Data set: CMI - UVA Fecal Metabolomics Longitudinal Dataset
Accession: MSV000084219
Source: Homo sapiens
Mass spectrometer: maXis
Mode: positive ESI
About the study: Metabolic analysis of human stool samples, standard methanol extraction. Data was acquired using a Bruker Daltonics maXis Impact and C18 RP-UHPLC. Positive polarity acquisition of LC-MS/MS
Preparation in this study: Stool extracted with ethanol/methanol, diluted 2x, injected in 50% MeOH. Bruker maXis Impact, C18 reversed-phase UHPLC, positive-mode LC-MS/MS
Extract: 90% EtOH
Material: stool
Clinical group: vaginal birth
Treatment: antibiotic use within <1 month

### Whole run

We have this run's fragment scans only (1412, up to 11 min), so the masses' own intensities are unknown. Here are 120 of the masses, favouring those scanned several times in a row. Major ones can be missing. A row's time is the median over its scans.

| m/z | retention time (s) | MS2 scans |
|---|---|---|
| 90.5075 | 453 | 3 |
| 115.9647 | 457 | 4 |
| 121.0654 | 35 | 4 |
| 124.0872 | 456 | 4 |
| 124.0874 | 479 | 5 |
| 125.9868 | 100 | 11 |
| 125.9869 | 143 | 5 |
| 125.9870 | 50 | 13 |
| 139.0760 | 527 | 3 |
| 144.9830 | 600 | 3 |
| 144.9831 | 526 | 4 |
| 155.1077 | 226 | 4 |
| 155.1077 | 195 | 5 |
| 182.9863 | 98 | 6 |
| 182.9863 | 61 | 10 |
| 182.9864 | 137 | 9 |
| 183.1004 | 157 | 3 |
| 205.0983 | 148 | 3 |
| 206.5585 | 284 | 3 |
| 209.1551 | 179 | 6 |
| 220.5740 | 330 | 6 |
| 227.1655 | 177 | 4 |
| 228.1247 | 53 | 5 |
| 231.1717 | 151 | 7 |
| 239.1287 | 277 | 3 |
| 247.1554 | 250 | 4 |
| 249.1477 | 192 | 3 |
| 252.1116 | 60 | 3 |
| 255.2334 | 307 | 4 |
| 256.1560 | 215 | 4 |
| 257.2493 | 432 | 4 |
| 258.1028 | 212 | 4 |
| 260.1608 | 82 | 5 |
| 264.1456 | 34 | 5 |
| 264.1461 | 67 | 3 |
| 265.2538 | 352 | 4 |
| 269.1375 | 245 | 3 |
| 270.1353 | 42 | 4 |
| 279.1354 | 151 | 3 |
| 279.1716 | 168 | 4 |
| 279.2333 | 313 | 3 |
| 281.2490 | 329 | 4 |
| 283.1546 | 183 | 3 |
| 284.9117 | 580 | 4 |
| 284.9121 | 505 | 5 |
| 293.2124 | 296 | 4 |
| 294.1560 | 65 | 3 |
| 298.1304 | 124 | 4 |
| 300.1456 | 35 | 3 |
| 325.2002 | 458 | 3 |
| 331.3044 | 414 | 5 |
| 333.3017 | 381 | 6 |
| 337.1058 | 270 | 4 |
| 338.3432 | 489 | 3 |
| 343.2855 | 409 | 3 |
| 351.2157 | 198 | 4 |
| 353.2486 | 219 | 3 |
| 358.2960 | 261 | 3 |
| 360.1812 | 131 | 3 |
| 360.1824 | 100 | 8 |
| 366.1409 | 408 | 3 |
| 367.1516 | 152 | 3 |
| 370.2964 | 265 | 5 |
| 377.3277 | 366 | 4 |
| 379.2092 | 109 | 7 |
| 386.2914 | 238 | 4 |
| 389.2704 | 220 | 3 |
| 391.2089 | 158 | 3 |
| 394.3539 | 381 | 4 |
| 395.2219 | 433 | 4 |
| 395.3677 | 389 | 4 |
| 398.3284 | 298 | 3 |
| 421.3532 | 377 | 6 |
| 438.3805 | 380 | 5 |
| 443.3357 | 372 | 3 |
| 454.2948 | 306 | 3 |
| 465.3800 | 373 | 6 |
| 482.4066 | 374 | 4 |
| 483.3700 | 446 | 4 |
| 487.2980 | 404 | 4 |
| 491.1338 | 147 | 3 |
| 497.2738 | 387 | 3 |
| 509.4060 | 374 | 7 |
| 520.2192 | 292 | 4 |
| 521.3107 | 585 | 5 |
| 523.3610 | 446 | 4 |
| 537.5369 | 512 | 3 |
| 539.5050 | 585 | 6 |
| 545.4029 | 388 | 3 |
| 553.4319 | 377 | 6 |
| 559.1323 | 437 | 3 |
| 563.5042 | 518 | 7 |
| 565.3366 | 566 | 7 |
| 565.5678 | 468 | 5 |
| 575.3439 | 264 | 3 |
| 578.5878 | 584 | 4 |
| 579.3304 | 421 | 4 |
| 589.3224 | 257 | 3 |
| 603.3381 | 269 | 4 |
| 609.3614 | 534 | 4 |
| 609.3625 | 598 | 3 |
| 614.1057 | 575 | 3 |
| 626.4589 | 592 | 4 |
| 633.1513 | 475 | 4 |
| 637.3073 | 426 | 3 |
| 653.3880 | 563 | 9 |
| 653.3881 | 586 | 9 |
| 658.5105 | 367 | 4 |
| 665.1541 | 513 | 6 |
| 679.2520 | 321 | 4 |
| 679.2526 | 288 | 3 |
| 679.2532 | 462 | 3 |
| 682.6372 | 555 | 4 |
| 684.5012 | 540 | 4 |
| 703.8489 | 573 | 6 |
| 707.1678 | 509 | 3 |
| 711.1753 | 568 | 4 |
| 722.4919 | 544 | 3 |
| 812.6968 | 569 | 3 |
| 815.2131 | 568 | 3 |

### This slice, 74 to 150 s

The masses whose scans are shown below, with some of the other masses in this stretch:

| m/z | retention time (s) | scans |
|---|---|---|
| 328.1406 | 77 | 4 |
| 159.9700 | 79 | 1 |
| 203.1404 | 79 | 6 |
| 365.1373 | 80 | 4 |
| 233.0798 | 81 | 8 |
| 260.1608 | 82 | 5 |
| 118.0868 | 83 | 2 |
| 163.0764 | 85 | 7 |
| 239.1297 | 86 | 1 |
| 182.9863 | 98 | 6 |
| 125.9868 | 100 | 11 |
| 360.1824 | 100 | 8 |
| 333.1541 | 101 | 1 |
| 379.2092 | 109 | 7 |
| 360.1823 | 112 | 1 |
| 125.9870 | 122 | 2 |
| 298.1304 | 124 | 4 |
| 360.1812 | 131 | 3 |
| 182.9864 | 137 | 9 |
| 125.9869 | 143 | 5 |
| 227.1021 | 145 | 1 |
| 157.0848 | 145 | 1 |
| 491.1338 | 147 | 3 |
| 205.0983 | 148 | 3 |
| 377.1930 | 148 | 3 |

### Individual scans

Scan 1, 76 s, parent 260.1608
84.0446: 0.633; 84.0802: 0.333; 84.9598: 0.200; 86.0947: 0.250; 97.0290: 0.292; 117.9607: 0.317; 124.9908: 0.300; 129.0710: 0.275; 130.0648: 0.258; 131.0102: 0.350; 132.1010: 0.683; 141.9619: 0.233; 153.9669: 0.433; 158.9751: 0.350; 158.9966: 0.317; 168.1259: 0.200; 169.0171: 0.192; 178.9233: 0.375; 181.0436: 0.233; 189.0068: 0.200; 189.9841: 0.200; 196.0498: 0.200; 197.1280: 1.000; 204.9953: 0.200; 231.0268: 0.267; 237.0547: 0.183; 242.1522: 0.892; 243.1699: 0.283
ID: Best ion formula, uncertain: C11H22N3O4+.

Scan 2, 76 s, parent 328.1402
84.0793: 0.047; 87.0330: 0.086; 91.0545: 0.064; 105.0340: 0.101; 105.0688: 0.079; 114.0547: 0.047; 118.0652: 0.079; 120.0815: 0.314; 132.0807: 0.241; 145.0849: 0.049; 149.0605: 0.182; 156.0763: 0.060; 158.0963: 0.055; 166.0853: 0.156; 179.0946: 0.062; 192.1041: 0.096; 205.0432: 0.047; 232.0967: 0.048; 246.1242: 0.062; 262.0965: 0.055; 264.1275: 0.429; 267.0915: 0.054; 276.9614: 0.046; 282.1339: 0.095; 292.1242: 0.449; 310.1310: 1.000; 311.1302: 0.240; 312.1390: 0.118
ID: Likely formula C15H21NO7 ([M+H]+, ion C15H22NO7+). (p = 0.98).
Annotated peaks:
310.1310: C15H20NO6+
282.1339: C14H20NO5+
232.0967: C13H14NO3+
158.0963: C11H12N+
149.0605: C9H9O2+
132.0807: C9H10N+
120.0815: C8H10N+
118.0652: C8H8N+
114.0547: C5H8NO2+
105.0340: C7H5O+
91.0545: C7H7+
Possible structures for C15H21NO7 [M+H]+ (probability):
O=CC(NC(Cc1ccccc1)C(=O)O)C(O)C(O)C(O)CO: 0.14
none of these: 0.86

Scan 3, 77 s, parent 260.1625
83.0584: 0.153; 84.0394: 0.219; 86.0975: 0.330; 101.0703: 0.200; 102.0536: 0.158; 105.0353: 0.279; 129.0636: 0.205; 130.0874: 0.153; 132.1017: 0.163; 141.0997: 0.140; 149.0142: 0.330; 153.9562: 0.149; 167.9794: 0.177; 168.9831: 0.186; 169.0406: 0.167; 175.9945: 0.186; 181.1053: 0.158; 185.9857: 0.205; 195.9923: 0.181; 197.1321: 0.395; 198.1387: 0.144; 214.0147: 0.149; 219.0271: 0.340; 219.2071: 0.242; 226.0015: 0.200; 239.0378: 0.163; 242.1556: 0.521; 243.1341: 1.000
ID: Fragments with one fitting formula: 130.0874 C6H12NO2+, 86.0975 C5H12N+. Possible markers: 86.0975 (leucine or isoleucine immonium). No confident formula. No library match.

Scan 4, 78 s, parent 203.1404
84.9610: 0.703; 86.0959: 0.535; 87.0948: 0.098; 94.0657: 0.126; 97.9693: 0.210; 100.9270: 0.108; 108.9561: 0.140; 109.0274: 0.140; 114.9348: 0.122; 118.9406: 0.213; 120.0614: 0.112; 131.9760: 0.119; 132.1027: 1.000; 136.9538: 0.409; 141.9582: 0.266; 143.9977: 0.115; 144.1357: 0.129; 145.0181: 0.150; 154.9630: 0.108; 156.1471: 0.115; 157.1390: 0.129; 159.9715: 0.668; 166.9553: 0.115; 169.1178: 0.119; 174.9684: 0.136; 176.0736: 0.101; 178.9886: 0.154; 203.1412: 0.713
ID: Likely formula C9H18N2O3 ([M+H]+, ion C9H19N2O3+). Some main peaks are unassigned, so the spectrum may be mixed.

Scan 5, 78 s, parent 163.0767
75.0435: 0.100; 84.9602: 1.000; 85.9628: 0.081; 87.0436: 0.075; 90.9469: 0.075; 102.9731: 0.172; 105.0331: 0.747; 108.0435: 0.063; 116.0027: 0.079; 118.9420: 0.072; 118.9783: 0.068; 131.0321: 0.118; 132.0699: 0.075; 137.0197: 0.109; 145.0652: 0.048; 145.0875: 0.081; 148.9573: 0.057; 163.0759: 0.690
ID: The ion is C10H11O2+.

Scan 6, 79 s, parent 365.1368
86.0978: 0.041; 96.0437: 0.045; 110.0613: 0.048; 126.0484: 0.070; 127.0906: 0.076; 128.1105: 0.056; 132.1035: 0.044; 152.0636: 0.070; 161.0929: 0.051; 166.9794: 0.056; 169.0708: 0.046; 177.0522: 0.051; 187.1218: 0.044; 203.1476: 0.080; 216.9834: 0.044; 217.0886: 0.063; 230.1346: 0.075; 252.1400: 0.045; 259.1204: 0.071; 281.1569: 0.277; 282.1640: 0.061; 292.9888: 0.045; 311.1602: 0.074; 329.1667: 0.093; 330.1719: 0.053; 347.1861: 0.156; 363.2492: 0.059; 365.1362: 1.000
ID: Fragments with one fitting formula: 161.0929 C6H13N2O3+, 110.0613 C6H8NO+. No confident formula. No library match.

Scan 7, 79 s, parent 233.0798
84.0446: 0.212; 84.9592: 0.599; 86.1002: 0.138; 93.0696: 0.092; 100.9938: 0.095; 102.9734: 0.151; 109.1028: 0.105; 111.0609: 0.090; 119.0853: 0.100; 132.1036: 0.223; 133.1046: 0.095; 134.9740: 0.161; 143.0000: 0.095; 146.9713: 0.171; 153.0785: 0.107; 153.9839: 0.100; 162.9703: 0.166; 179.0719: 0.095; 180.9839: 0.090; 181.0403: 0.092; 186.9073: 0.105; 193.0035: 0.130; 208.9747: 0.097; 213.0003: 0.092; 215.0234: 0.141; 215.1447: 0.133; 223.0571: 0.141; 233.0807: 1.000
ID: The ion is C11H14NaO4+. Another ion of the same compound would help confirm this. Some main peaks are unassigned, so the spectrum may be mixed.

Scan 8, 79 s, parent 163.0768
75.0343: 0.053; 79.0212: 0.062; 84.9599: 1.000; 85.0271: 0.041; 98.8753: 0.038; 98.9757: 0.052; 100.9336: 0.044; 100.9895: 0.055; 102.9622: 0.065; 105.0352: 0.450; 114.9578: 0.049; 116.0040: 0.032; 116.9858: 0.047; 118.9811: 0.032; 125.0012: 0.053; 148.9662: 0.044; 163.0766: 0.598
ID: The ion is C10H11O2+. This scan alone may not settle the call. Some main peaks are unassigned, so the spectrum may be mixed.

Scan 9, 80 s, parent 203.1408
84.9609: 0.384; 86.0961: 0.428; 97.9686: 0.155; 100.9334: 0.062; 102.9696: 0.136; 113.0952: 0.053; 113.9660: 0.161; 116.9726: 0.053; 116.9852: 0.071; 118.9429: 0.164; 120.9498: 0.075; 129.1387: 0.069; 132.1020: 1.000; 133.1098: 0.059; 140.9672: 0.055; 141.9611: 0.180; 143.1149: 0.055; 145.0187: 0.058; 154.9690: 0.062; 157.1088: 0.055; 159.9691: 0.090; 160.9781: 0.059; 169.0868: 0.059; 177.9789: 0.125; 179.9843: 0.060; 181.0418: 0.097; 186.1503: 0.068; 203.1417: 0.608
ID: Fragments with one fitting formula: 129.1387 C7H17N2+. No confident formula. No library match.

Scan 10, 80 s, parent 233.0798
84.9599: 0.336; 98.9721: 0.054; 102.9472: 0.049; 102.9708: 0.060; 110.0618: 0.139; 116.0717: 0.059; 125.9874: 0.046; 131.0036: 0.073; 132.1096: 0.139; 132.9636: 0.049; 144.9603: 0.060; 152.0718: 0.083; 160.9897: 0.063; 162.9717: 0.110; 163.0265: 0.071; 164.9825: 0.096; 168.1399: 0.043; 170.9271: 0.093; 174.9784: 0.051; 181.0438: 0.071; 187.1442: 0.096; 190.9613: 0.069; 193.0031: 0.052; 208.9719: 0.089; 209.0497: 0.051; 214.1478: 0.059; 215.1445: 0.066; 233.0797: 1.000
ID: Best ion formula, uncertain: C11H14NaO4+. Another ion of the same compound would help confirm this.

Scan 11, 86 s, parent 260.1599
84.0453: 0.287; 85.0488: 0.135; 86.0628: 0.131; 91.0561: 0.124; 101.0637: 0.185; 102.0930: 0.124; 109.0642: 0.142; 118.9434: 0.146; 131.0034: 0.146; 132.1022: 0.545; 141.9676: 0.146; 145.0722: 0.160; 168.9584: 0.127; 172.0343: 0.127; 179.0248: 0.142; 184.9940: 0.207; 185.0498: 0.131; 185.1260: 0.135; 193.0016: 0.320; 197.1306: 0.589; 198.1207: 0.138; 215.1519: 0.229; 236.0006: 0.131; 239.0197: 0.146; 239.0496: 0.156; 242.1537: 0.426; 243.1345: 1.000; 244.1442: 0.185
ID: Losses from the precursor: NH3 to 243.1345. Fragments with one fitting formula: 84.0453 C4H6NO+. Possible markers: 84.0453 (glutamate or glutamine fragment). No confident formula. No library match.

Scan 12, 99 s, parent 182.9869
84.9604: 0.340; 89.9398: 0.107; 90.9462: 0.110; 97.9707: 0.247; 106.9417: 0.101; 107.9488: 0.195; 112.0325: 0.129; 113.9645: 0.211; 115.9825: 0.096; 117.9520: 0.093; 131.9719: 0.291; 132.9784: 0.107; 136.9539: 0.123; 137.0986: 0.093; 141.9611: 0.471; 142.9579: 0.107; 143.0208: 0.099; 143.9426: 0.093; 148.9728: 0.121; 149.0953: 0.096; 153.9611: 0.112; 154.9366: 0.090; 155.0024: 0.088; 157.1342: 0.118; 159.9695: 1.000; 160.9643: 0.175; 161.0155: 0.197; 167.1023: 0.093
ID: Likely inorganic or metal-containing ion. (p = 0.65)

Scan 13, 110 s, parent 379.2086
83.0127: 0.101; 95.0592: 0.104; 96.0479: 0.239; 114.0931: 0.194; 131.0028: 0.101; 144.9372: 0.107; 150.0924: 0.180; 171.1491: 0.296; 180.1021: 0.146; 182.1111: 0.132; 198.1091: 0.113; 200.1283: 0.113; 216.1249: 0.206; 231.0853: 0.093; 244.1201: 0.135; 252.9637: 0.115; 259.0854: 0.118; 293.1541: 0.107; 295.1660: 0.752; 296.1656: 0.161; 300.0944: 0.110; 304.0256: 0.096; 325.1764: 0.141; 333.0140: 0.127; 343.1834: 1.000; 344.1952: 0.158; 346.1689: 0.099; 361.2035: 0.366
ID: Losses from the precursor: 3 H2O to 325.1764. Fragments with one fitting formula: 150.0924 C9H12NO+, 83.0127 C4H3O2+. No confident formula. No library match.

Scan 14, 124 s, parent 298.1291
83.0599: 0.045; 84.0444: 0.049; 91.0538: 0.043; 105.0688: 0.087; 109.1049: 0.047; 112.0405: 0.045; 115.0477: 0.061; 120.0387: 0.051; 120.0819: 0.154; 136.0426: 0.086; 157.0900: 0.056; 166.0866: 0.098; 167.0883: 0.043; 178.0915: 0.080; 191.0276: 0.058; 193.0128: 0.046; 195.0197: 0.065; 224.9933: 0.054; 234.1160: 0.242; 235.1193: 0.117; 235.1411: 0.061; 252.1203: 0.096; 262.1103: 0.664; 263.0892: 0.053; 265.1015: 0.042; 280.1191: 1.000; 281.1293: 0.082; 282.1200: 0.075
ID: The ion is C14H20NO6+. (p = 0.93).
Annotated peaks:
280.1191: C14H18NO5+
166.0866: C9H12NO2+
120.0819: C8H10N+
112.0405: C5H6NO2+
91.0538: C7H7+
84.0444: C4H6NO+

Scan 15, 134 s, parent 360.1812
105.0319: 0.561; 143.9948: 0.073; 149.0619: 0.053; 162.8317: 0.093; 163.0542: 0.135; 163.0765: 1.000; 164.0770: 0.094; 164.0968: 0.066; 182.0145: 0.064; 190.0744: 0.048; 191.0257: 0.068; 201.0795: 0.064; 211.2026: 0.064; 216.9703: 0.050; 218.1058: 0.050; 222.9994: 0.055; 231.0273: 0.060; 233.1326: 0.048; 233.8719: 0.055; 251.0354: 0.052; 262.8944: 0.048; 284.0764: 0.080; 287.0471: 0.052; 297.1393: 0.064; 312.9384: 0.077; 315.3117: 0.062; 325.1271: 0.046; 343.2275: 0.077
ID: The ion is C20H26NO5+. (p = 0.94).
Annotated peaks:
233.1326: C18H17+
163.0765: C10H11O2+
163.0542: C13H7+

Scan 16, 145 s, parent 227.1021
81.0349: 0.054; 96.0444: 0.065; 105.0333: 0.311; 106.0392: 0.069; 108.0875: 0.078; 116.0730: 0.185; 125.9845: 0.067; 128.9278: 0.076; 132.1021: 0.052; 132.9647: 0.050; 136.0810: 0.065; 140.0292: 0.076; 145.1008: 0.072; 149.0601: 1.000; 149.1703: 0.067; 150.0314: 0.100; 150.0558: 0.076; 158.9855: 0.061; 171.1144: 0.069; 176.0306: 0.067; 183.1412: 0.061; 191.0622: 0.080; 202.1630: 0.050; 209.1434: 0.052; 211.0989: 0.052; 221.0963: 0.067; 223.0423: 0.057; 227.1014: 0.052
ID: Best ion formula, uncertain: C10H15N2O4+. This scan alone may not settle the call. (p = 0.84).
Annotated peaks:
227.1014: C10H15N2O4+ precursor
171.1144: C8H15N2O2+
150.0558: C8H8NO2+
150.0314: C8H6O3+•
149.0601: C9H9O2+
105.0333: C7H5O+
96.0444: C5H6NO+

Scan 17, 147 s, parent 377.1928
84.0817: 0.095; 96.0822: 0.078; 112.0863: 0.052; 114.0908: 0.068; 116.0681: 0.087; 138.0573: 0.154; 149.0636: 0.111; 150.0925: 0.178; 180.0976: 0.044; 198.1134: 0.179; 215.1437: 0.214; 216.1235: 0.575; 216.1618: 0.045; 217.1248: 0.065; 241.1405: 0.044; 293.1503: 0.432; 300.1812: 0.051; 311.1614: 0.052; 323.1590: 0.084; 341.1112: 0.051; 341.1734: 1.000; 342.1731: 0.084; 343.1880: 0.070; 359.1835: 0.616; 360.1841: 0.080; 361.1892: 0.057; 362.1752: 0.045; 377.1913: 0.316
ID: Likely formula C16H28N2O8 ([M+H]+, ion C16H29N2O8+). (p = 0.95).
Annotated peaks:
377.1913: C16H29N2O8+ precursor
359.1835: C16H27N2O7+
341.1734: C16H25N2O6+
311.1614: C15H23N2O5+
300.1812: C15H26NO5+
293.1503: C15H21N2O4+
241.1405: C8H21N2O6+
216.1235: C10H18NO4+
215.1437: C15H19O+
198.1134: C10H16NO3+
150.0925: C9H12NO+
96.0822: C6H10N+
84.0817: C5H10N+
Possible structures for C16H28N2O8 [M+H]+ (probability):
CC(C)C(NCC(=O)C(O)C(O)C(O)CO)C(=O)N1CCCC1C(=O)O (in silico): 0.11
none of these: 0.89

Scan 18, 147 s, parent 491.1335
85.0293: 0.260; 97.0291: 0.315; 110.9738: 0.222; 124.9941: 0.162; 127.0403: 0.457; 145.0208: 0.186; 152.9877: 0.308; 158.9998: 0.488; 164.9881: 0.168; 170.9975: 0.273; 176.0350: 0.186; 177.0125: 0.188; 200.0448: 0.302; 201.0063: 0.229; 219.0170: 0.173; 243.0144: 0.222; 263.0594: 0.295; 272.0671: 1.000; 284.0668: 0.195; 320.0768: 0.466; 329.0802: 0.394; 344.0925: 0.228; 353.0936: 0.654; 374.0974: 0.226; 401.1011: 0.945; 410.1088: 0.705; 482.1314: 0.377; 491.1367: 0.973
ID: Losses from the precursor: C6H10O5 to 329.0802. Fragments with one fitting formula: 127.0403 C6H7O3+, 97.0291 C5H5O2+, 85.0293 C4H5O2+. No confident formula. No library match.

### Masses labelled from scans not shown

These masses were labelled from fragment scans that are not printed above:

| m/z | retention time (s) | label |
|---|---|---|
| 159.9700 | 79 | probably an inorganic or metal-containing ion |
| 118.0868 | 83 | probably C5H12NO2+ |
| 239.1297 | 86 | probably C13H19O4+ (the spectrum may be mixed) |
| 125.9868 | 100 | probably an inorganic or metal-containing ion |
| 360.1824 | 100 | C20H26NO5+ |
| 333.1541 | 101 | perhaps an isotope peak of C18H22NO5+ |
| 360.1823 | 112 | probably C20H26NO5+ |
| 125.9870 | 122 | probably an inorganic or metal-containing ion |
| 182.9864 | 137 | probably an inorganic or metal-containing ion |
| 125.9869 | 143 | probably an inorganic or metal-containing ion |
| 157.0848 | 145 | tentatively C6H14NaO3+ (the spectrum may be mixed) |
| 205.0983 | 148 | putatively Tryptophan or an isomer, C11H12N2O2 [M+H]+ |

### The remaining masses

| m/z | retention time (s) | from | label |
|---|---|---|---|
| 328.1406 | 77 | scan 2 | probably C15H21NO7 [M+H]+ |
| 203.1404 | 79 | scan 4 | probably C9H18N2O3 [M+H]+ (the spectrum may be mixed) |
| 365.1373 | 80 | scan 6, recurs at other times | no label (perhaps background, or a peak's tail) |
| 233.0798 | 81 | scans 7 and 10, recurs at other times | probably C11H14NaO4+ (the spectrum may be mixed) (perhaps background, or a peak's tail) |
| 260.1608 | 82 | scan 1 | tentatively C11H22N3O4+ |
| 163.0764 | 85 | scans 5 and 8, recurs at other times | probably C10H11O2+ (perhaps background, or a peak's tail) |
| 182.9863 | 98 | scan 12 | probably an inorganic or metal-containing ion |
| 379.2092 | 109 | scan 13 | no label |
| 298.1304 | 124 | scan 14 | C14H20NO6+ |
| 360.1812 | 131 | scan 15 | C20H26NO5+ |
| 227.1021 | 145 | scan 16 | tentatively C10H15N2O4+ |
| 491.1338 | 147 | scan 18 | no label |
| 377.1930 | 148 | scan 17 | probably C16H28N2O8 [M+H]+ |